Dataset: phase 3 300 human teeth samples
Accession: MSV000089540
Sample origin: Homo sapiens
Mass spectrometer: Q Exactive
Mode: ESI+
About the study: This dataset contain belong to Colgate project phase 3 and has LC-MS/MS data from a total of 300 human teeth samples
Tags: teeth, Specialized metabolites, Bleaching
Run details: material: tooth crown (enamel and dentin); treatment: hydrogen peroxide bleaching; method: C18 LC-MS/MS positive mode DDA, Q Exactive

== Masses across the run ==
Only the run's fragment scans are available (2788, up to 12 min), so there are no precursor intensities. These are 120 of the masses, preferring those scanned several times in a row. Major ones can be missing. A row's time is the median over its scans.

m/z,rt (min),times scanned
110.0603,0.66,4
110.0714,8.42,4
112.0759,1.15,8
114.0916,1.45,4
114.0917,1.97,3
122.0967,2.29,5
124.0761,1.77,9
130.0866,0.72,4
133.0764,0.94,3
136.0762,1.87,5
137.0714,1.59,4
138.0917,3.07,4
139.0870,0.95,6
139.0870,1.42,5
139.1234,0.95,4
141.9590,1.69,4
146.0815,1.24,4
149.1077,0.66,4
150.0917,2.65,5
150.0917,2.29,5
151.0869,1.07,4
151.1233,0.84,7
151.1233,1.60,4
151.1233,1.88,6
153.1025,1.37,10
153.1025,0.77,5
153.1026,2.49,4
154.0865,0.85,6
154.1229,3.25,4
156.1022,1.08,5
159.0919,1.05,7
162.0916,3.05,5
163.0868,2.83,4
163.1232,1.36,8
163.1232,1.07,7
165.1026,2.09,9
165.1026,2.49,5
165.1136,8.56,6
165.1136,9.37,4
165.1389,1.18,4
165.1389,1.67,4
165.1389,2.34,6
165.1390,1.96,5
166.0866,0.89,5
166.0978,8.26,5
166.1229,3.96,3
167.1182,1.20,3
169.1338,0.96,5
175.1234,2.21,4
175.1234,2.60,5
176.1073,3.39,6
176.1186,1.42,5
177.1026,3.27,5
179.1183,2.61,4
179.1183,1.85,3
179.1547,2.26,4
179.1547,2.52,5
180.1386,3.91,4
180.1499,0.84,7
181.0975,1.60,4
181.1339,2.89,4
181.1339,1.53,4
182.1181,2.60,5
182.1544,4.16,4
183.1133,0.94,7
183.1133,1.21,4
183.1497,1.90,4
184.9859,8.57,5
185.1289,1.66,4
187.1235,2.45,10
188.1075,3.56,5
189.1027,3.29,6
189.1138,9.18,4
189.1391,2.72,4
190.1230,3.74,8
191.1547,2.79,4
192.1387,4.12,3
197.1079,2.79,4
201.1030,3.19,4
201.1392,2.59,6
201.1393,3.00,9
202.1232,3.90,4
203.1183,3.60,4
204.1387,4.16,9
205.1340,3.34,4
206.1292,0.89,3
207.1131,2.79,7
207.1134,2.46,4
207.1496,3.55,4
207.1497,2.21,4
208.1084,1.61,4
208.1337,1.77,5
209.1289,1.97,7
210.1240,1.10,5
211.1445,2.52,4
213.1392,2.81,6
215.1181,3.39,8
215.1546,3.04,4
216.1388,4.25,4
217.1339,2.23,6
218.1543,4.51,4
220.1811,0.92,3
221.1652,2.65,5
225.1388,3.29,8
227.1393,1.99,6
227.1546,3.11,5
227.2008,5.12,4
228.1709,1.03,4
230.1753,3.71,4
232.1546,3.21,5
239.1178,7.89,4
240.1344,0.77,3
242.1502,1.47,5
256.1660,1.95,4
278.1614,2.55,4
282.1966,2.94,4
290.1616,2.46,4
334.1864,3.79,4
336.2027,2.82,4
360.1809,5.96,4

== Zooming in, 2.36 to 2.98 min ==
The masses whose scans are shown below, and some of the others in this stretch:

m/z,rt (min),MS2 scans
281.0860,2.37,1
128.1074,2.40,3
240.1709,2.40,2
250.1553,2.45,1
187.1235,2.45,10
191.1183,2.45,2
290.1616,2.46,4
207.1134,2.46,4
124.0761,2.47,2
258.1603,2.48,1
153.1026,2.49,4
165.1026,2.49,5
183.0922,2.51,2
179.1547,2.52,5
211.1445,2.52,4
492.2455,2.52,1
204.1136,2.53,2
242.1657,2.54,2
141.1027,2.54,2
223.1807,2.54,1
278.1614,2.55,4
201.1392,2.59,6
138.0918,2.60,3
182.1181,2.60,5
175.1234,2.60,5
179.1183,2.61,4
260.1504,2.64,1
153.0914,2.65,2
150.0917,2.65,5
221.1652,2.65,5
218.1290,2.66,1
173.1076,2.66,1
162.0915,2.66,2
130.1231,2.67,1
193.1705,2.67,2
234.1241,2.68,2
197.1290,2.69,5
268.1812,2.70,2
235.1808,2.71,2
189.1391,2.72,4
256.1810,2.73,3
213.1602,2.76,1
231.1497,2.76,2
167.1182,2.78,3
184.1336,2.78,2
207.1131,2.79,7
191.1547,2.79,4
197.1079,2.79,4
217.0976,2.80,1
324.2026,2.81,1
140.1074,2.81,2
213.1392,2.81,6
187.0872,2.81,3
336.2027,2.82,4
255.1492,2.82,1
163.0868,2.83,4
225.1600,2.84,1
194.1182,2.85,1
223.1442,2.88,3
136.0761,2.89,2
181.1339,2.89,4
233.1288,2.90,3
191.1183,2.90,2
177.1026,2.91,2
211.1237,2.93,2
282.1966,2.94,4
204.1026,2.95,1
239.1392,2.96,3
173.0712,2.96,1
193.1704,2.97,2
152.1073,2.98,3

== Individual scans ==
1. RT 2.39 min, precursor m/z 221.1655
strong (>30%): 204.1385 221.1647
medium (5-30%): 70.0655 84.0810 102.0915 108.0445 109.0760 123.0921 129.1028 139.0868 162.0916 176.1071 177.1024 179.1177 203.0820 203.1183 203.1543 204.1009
Tentative composition C13H21N2O+.
Annotated peaks: 70.0655 C4H8N+ loss of C9H13NO; 84.0810 C5H10N+ loss of C8H11NO; 102.0915 C5H12NO+ loss of C8H9N; 108.0445 C6H6NO+ loss of C7H15N; 109.0760 C6H9N2+ loss of C7H12O; 123.0921 C7H11N2+ loss of C6H10O; 129.1028 C6H13N2O+ loss of C7H8; 139.0868 C7H11N2O+ loss of C6H10; 162.0916 C10H12NO+ loss of C3H9N; 176.1071 C11H14NO+ loss of C2H7N; 177.1024 C10H13N2O+ loss of C3H8; 179.1177 C10H15N2O+ loss of C3H6; 203.1543 C13H19N2+ loss of H2O; 204.1385 C13H18NO+ loss of NH3; 221.1647 precursor

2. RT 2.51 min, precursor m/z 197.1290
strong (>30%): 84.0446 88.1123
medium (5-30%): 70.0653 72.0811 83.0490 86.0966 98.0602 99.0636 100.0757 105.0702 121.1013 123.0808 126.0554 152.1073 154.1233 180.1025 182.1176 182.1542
Tentative composition C10H17N2O2+.
Annotated peaks: 70.0653 C4H8N+ loss of C6H9NO2; 72.0811 C4H10N+ loss of C6H7NO2; 83.0490 C5H7O+ loss of C5H10N2O; 84.0446 C4H6NO+ loss of C6H11NO; 86.0966 C5H12N+ loss of C5H5NO2; 88.1123 C5H14N+ loss of C5H3NO2; 98.0602 C5H8NO+ loss of C5H9NO; 100.0757 C5H10NO+ loss of C5H7NO; 105.0702 C8H9+ loss of C2H8N2O2; 121.1013 C9H13+ loss of CH4N2O2; 123.0808 C8H11O+ loss of C2H6N2O; 126.0554 C6H8NO2+ loss of C4H9N; 152.1073 C9H14NO+ loss of CH3NO; 154.1233 C9H16NO+ loss of HNCO; 180.1025 C10H14NO2+ loss of NH3

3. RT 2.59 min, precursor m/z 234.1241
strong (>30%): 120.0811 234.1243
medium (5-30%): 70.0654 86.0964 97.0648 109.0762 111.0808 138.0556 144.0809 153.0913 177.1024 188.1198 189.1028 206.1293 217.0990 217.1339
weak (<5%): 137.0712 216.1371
Tentative composition C12H16N3O2+.
Annotated peaks: 70.0654 C4H8N+ loss of C8H8N2O2; 86.0964 C5H12N+ loss of C7H4N2O2; 97.0648 C6H9O+ loss of C6H7N3O; 109.0762 C6H9N2+ loss of C6H7NO2; 111.0808 C7H11O+ loss of C5H5N3O; 120.0811 C8H10N+ loss of C4H6N2O2; 137.0712 C7H9N2O+ loss of C5H7NO; 138.0556 C7H8NO2+ loss of C5H8N2; 144.0809 C10H10N+ loss of C2H6N2O2; 153.0913 C9H13O2+ loss of C3H3N3; 177.1024 C10H13N2O+ loss of C2H3NO; 189.1028 C11H13N2O+ loss of CH3NO; 206.1293 C11H16N3O+ loss of CO; 234.1243 precursor

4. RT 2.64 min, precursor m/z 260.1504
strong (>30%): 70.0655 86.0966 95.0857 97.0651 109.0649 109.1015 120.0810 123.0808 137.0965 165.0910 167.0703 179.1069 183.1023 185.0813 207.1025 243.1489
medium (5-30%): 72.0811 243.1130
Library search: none. No confident formula. Low-mass fragments fit 137.0965 C9H13O+, 123.0808 C8H11O+, 109.1015 C8H13+, 109.0649 C7H9O+, 97.0651 C6H9O+, 95.0857 C7H11+, 86.0966 C5H12N+, 72.0811 C4H10N+, 70.0655 C4H8N+.

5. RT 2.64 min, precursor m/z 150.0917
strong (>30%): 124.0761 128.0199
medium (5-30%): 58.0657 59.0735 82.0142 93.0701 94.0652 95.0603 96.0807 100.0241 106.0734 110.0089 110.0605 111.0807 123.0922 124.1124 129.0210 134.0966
The ion is C9H12NO+.
Annotated peaks: 58.0657 C3H8N+ loss of C6H4O; 93.0701 C7H9+ loss of C2H3NO; 94.0652 C6H8N+ loss of C3H4O; 96.0807 C6H10N+ loss of C3H2O; 110.0605 C6H8NO+ loss of C3H4; 111.0807 C7H11O+ loss of C2HN; 124.0761 C7H10NO+ loss of C2H2

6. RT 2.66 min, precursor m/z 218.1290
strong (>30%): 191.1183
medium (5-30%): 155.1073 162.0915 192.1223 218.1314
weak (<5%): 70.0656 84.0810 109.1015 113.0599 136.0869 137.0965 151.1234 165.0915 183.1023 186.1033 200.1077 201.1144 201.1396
Tentative composition C12H16N3O+. Another ion of the same compound would help confirm this.
Annotated peaks: 151.1234 C9H15N2+ loss of C3HNO; 162.0915 C10H12NO+ loss of C2H4N2; 191.1183 C11H15N2O+ loss of HCN; 218.1314 precursor

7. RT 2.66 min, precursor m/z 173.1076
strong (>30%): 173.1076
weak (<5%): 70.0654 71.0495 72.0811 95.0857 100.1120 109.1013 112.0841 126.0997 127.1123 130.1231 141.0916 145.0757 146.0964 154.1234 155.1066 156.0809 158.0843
Tentative composition C11H13N2+.

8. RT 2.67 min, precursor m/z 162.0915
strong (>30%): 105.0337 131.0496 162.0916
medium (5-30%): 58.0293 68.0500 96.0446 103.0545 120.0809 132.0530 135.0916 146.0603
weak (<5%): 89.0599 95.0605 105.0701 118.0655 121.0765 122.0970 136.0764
Likely formula C10H11NO ([M+H]+, ion C10H12NO+).
Annotated peaks: 58.0293 C2H4NO+ loss of C8H8; 68.0500 C4H6N+ loss of C6H6O; 96.0446 C5H6NO+ loss of C5H6; 103.0545 C8H7+ loss of C2H5NO; 105.0337 C7H5O+ loss of C3H7N; 105.0701 C8H9+ loss of C2H3NO; 118.0655 C8H8N+ loss of C2H4O; 120.0809 C8H10N+ loss of C2H2O; 131.0496 C9H7O+ loss of CH5N; 146.0603 C9H8NO+ loss of CH4; 162.0916 precursor
Candidates for C10H11NO [M+H]+, with the chance of each: N-methyl-3-phenylprop-2-enamide, CNC(=O)C=Cc1ccccc1 0.18; something else 0.82

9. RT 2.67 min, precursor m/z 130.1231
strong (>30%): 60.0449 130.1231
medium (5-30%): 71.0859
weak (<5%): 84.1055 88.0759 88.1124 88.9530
Likely formula C7H15NO ([M+H]+, ion C7H16NO+).
Annotated peaks: 60.0449 C2H6NO+ loss of C5H10; 71.0859 C5H11+ loss of C2H5NO; 88.0759 C4H10NO+ loss of C3H6; 88.1124 C5H14N+ loss of C2H2O; 130.1231 precursor
Candidates for C7H15NO [M+H]+, with the chance of each: N-pentylacetamide, CCCCCNC(C)=O 0.07; N-(3-Methylbutyl)acetamide, CC(=O)NCCC(C)C 0.04; something else 0.89

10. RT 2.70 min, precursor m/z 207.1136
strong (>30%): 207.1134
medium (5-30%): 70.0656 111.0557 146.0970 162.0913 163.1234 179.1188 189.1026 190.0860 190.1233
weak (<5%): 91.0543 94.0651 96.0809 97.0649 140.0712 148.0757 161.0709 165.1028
The ion is C11H15N2O2+.
Annotated peaks: 70.0656 C4H8N+ loss of C7H7NO2; 91.0543 C7H7+ loss of C4H8N2O2; 94.0651 C6H8N+ loss of C5H7NO2; 96.0809 C6H10N+ loss of C5H5NO2; 97.0649 C6H9O+ loss of C5H6N2O; 111.0557 C5H7N2O+ loss of C6H8O; 140.0712 C7H10NO2+ loss of C4H5N; 146.0970 C10H12N+ loss of CH3NO2; 148.0757 C9H10NO+ loss of C2H5NO; 161.0709 C9H9N2O+ loss of C2H6O; 162.0913 C10H12NO+ loss of CH3NO; 163.1234 C10H15N2+ loss of CO2; 165.1028 C9H13N2O+ loss of C2H2O; 179.1188 C10H15N2O+ loss of CO; 189.1026 C11H13N2O+ loss of H2O; 190.0860 C11H12NO2+ loss of NH3; 207.1134 precursor

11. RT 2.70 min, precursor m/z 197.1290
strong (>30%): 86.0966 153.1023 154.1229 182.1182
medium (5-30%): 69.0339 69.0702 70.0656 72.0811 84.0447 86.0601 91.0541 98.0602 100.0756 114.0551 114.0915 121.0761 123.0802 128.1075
Tentative composition C10H17N2O2+.
Annotated peaks: 69.0339 C4H5O+ loss of C6H12N2O; 69.0702 C5H9+ loss of C5H8N2O2; 70.0656 C4H8N+ loss of C6H9NO2; 72.0811 C4H10N+ loss of C6H7NO2; 84.0447 C4H6NO+ loss of C6H11NO; 86.0601 C4H8NO+ loss of C6H9NO; 86.0966 C5H12N+ loss of C5H5NO2; 91.0541 C7H7+ loss of C3H10N2O2; 98.0602 C5H8NO+ loss of C5H9NO; 100.0756 C5H10NO+ loss of C5H7NO; 114.0551 C5H8NO2+ loss of C5H9N; 114.0915 C6H12NO+ loss of C4H5NO; 121.0761 C7H9N2+ loss of C3H8O2; 123.0802 C8H11O+ loss of C2H6N2O; 128.1075 C7H14NO+ loss of C3H3NO; 153.1023 C8H13N2O+ loss of C2H4O; 154.1229 C9H16NO+ loss of HNCO

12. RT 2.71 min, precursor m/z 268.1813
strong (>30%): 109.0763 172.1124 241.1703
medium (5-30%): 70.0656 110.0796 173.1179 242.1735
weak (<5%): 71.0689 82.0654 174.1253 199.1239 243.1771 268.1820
The ion is C17H22N3+.
Annotated peaks: 70.0656 C4H8N+ loss of C13H14N2; 109.0763 C6H9N2+ loss of C11H13N; 172.1124 C12H14N+ loss of C5H8N2; 241.1703 C16H21N2+ loss of HCN; 268.1820 precursor

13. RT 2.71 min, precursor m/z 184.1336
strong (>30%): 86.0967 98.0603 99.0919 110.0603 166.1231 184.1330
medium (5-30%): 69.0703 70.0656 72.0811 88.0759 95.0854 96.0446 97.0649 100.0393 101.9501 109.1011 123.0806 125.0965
The ion is C10H18NO2+.
Annotated peaks: 69.0703 C5H9+ loss of C5H9NO2; 70.0656 C4H8N+ loss of C6H10O2; 72.0811 C4H10N+ loss of C6H8O2; 86.0967 C5H12N+ loss of C5H6O2; 88.0759 C4H10NO+ loss of C6H8O; 95.0854 C7H11+ loss of C3H7NO2; 96.0446 C5H6NO+ loss of C5H12O; 97.0649 C6H9O+ loss of C4H9NO; 98.0603 C5H8NO+ loss of C5H10O; 100.0393 C4H6NO2+ loss of C6H12; 109.1011 C8H13+ loss of C2H5NO2; 110.0603 C6H8NO+ loss of C4H10O; 123.0806 C8H11O+ loss of C2H7NO; 125.0965 C8H13O+ loss of C2H5NO; 166.1231 C10H16NO+ loss of H2O; 184.1330 precursor

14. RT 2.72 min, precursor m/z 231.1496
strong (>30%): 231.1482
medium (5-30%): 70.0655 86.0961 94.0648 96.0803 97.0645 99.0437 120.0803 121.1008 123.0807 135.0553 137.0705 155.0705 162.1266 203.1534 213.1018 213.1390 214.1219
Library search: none. No confident formula. Mass differences fit H2O to 213.1390. Low-mass fragments fit 135.0553 C7H7N2O+, 123.0807 C8H11O+, 70.0655 C4H8N+.

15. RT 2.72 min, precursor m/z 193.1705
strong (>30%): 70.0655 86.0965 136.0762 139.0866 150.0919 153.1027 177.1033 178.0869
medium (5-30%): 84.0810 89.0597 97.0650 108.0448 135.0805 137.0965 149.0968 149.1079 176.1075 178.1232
Tentative composition C12H21N2+. A better scan would help confirm this. Some main peaks are unassigned, so the spectrum may be mixed.

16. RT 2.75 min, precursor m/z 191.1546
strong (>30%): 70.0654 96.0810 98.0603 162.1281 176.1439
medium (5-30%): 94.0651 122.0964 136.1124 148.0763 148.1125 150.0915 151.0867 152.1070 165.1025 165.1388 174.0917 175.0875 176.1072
Tentative composition C12H19N2+.

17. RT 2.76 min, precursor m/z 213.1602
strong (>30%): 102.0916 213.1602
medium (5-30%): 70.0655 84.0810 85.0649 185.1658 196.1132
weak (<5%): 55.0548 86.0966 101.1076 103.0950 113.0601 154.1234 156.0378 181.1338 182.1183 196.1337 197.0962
Likely formula C11H20N2O2 ([M+H]+, ion C11H21N2O2+).
Annotated peaks: 55.0548 C4H7+ loss of C7H14N2O2; 70.0655 C4H8N+ loss of C7H13NO2; 84.0810 C5H10N+ loss of C6H11NO2; 85.0649 C5H9O+ loss of C6H12N2O; 101.1076 C5H13N2+ loss of C6H8O2; 102.0916 C5H12NO+ loss of C6H9NO; 185.1658 C10H21N2O+ loss of CO; 213.1602 precursor

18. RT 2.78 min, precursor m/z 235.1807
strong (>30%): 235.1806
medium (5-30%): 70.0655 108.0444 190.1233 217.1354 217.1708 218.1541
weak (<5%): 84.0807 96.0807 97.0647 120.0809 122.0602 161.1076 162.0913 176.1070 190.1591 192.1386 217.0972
Likely formula C14H22N2O ([M+H]+, ion C14H23N2O+).
Annotated peaks: 70.0655 C4H8N+ loss of C10H15NO; 84.0807 C5H10N+ loss of C9H13NO; 96.0807 C6H10N+ loss of C8H13NO; 97.0647 C6H9O+ loss of C8H14N2; 108.0444 C6H6NO+ loss of C8H17N; 120.0809 C8H10N+ loss of C6H13NO; 122.0602 C7H8NO+ loss of C7H15N; 161.1076 C10H13N2+ loss of C4H10O; 162.0913 C10H12NO+ loss of C4H11N; 176.1070 C11H14NO+ loss of C3H9N; 190.1233 C12H16NO+ loss of C2H7N; 190.1591 C13H20N+ loss of CH3NO; 192.1386 C12H18NO+ loss of C2H5N; 217.1708 C14H21N2+ loss of H2O; 218.1541 C14H20NO+ loss of NH3; 235.1806 precursor

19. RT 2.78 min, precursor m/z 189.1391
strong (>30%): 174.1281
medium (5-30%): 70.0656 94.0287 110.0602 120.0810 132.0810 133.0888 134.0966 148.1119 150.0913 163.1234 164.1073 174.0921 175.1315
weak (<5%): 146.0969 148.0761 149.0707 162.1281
Tentative composition C12H17N2+.

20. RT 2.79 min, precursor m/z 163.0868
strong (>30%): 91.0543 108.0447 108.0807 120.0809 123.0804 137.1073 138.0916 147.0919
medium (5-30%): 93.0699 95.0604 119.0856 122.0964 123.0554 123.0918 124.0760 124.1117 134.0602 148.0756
The ion is C9H11N2O+.
Annotated peaks: 91.0543 C7H7+ loss of C2H4N2O; 93.0699 C7H9+ loss of C2H2N2O; 95.0604 C5H7N2+ loss of C4H4O; 108.0447 C6H6NO+ loss of C3H5N; 108.0807 C7H10N+ loss of C2HNO; 120.0809 C8H10N+ loss of HNCO; 123.0554 C6H7N2O+ loss of C3H4; 123.0804 C8H11O+ loss of CN2; 124.0760 C7H10NO+ loss of C2HN; 134.0602 C8H8NO+ loss of CH3N

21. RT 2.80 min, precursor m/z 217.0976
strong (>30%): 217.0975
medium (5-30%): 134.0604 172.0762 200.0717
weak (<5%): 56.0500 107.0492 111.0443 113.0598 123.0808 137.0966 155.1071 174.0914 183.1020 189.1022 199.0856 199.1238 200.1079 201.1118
The ion is C12H13N2O2+.
Annotated peaks: 56.0500 C3H6N+ loss of C9H7NO2; 107.0492 C7H7O+ loss of C5H6N2O; 111.0443 C6H7O2+ loss of C6H6N2; 113.0598 C6H9O2+ loss of C6H4N2; 123.0808 C8H11O+ loss of C4H2N2O; 134.0604 C8H8NO+ loss of C4H5NO; 172.0762 C11H10NO+ loss of CH3NO; 174.0914 C11H12NO+ loss of HNCO; 189.1022 C11H13N2O+ loss of CO; 200.0717 C12H10NO2+ loss of NH3; 217.0975 precursor

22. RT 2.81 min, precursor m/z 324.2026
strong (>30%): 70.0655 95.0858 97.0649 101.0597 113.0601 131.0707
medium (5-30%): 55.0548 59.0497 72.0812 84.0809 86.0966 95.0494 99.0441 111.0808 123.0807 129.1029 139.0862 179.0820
Tentative composition C14H30NO7+. Another ion of the same compound would help confirm this.
Annotated peaks: 55.0548 C4H7+; 59.0497 C3H7O+; 70.0655 C4H8N+; 72.0812 C4H10N+; 84.0809 C5H10N+; 86.0966 C5H12N+; 95.0494 C6H7O+; 95.0858 C7H11+; 97.0649 C6H9O+; 99.0441 C5H7O2+; 101.0597 C5H9O2+; 111.0808 C7H11O+; 113.0601 C6H9O2+; 123.0807 C8H11O+; 131.0707 C6H11O3+ loss of C8H19NO4

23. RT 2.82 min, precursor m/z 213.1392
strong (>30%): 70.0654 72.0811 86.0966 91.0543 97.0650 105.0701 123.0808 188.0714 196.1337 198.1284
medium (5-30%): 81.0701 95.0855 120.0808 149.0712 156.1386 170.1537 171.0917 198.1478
Tentative composition C14H17N2+. A better scan would help confirm this.

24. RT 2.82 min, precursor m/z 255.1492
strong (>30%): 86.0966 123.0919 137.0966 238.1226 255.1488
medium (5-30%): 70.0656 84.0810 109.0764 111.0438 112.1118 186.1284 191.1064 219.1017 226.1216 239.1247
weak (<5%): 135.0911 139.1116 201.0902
Ion C16H19N2O+; neutral C16H18N2O, RDBE 9; structure open.
Annotated peaks: 70.0656 C4H8N+ loss of C12H11NO; 84.0810 C5H10N+ loss of C11H9NO; 86.0966 C5H12N+ loss of C11H7NO; 109.0764 C6H9N2+ loss of C10H10O; 112.1118 C7H14N+ loss of C9H5NO; 123.0919 C7H11N2+ loss of C9H8O; 135.0911 C8H11N2+ loss of C8H8O; 137.0966 C9H13O+ loss of C7H6N2; 139.1116 C9H15O+ loss of C7H4N2; 186.1284 C13H16N+ loss of C3H3NO; 238.1226 C16H16NO+ loss of NH3; 255.1488 precursor

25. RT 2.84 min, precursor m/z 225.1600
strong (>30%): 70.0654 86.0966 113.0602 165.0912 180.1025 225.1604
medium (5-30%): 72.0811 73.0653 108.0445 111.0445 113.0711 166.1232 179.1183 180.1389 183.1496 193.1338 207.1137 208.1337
The ion is C12H21N2O2+.
Annotated peaks: 70.0654 C4H8N+ loss of C8H13NO2; 72.0811 C4H10N+ loss of C8H11NO2; 73.0653 C4H9O+ loss of C8H12N2O; 86.0966 C5H12N+ loss of C7H9NO2; 108.0445 C6H6NO+ loss of C6H15NO; 111.0445 C6H7O2+ loss of C6H14N2; 113.0602 C6H9O2+ loss of C6H12N2; 113.0711 C5H9N2O+ loss of C7H12O; 165.0912 C10H13O2+ loss of C2H8N2; 166.1232 C10H16NO+ loss of C2H5NO; 179.1183 C10H15N2O+ loss of C2H6O; 180.1025 C10H14NO2+ loss of C2H7N; 180.1389 C11H18NO+ loss of CH3NO; 183.1496 C10H19N2O+ loss of C2H2O; 193.1338 C11H17N2O+ loss of CH4O; 208.1337 C12H18NO2+ loss of NH3; 225.1604 precursor

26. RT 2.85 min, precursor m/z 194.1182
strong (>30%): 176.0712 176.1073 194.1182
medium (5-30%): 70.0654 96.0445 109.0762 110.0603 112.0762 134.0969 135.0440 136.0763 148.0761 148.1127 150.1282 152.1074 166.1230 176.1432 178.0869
Tentative composition C11H16NO2+.
Annotated peaks: 70.0654 C4H8N+ loss of C7H8O2; 96.0445 C5H6NO+ loss of C6H10O; 110.0603 C6H8NO+ loss of C5H8O; 112.0762 C6H10NO+ loss of C5H6O; 134.0969 C9H12N+ loss of C2H4O2; 135.0440 C8H7O2+ loss of C3H9N; 136.0763 C8H10NO+ loss of C3H6O; 148.0761 C9H10NO+ loss of C2H6O; 148.1127 C10H14N+ loss of CH2O2; 150.1282 C10H16N+ loss of CO2; 152.1074 C9H14NO+ loss of C2H2O; 166.1230 C10H16NO+ loss of CO; 176.1073 C11H14NO+ loss of H2O; 178.0869 C10H12NO2+ loss of CH4; 194.1182 precursor

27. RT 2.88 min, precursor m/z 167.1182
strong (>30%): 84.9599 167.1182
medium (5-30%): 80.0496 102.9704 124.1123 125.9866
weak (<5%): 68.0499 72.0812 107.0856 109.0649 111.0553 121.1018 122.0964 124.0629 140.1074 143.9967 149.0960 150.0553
The ion is C9H15N2O+.

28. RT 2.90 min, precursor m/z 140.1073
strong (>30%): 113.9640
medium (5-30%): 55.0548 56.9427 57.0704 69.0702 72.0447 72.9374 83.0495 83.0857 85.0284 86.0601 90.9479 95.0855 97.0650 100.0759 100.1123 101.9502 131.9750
Tentative composition C8H14NO+. Some main peaks are unassigned, so the spectrum may be mixed.

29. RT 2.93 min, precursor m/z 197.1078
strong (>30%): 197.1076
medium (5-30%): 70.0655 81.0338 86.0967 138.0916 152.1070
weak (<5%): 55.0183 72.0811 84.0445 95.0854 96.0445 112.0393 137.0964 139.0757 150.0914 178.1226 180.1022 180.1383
Tentative composition C13H13N2+. Another ion of the same compound would help confirm this.

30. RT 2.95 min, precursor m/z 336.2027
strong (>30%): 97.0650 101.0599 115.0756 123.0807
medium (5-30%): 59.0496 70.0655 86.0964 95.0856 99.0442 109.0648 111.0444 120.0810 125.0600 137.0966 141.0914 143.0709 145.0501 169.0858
Likely formula C15H26O7 ([M+NH4]+, ion C15H30NO7+).
Annotated peaks: 59.0496 C3H7O+; 95.0856 C7H11+; 97.0650 C6H9O+; 99.0442 C5H7O2+; 101.0599 C5H9O2+; 109.0648 C7H9O+; 111.0444 C6H7O2+; 115.0756 C6H11O2+; 123.0807 C8H11O+; 125.0600 C7H9O2+; 137.0966 C9H13O+; 141.0914 C8H13O2+ loss of C7H17NO5; 143.0709 C7H11O3+ loss of C8H19NO4; 145.0501 C6H9O4+ loss of C9H21NO3; 169.0858 C9H13O3+

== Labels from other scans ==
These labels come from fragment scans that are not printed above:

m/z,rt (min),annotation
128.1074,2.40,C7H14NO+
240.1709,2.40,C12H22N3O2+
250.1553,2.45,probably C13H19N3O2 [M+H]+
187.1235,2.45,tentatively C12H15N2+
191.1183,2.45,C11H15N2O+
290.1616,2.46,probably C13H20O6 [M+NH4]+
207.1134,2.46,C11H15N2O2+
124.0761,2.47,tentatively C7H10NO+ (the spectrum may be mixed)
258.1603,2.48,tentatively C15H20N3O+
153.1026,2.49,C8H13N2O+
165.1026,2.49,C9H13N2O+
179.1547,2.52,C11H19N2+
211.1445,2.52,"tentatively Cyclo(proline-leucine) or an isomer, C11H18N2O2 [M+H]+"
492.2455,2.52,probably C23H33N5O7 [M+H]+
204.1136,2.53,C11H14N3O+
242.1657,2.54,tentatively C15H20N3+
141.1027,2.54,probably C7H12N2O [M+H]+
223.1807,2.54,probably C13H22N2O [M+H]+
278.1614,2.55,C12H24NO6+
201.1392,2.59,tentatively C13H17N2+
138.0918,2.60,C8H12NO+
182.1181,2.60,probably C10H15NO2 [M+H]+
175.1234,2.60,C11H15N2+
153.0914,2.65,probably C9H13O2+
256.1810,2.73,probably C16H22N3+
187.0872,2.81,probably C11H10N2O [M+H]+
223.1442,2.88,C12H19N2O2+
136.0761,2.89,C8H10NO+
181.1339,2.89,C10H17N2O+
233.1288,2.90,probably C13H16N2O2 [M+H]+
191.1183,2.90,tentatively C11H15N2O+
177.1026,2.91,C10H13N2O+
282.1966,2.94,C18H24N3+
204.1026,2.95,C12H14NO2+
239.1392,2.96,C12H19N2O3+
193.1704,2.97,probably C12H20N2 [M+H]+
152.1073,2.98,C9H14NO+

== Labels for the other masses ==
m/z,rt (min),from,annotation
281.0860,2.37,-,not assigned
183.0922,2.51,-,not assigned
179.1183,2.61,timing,probably [M+NH4]+ of the molecule that gives 162.0915 (C10H11NO)
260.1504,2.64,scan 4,not assigned
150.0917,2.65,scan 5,C9H12NO+
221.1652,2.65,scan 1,tentatively C13H21N2O+
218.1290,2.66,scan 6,tentatively C12H16N3O+
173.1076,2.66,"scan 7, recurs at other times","tentatively C11H13N2+ (perhaps background, or a peak's tail)"
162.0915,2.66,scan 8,probably C10H11NO [M+H]+
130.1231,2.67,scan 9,probably C7H15NO [M+H]+
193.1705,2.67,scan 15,tentatively C12H21N2+ (the spectrum may be mixed)
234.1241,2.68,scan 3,tentatively C12H16N3O2+
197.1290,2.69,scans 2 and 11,tentatively C10H17N2O2+
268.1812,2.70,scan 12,C17H22N3+
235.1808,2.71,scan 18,probably C14H22N2O [M+H]+
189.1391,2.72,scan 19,tentatively C12H17N2+
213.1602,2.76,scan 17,probably C11H20N2O2 [M+H]+
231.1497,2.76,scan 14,not assigned
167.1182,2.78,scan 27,probably C9H15N2O+
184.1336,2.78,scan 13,C10H18NO2+
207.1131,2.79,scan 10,C11H15N2O2+
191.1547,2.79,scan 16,tentatively C12H19N2+
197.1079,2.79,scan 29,tentatively C13H13N2+
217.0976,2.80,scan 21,C12H13N2O2+
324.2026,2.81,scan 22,tentatively C14H30NO7+
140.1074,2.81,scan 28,tentatively C8H14NO+ (the spectrum may be mixed)
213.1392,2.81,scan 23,tentatively C14H17N2+
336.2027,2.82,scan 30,probably C15H26O7 [M+NH4]+
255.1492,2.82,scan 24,C16H19N2O+
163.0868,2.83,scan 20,C9H11N2O+
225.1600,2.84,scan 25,C12H21N2O2+
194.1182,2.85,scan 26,tentatively C11H16NO2+
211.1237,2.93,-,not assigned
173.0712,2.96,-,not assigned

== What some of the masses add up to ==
- At 2.66 min, 2 masses probably come from one molecule, C10H11NO: 162.0915 [M+H]+ and 179.1183 [M+NH4]+.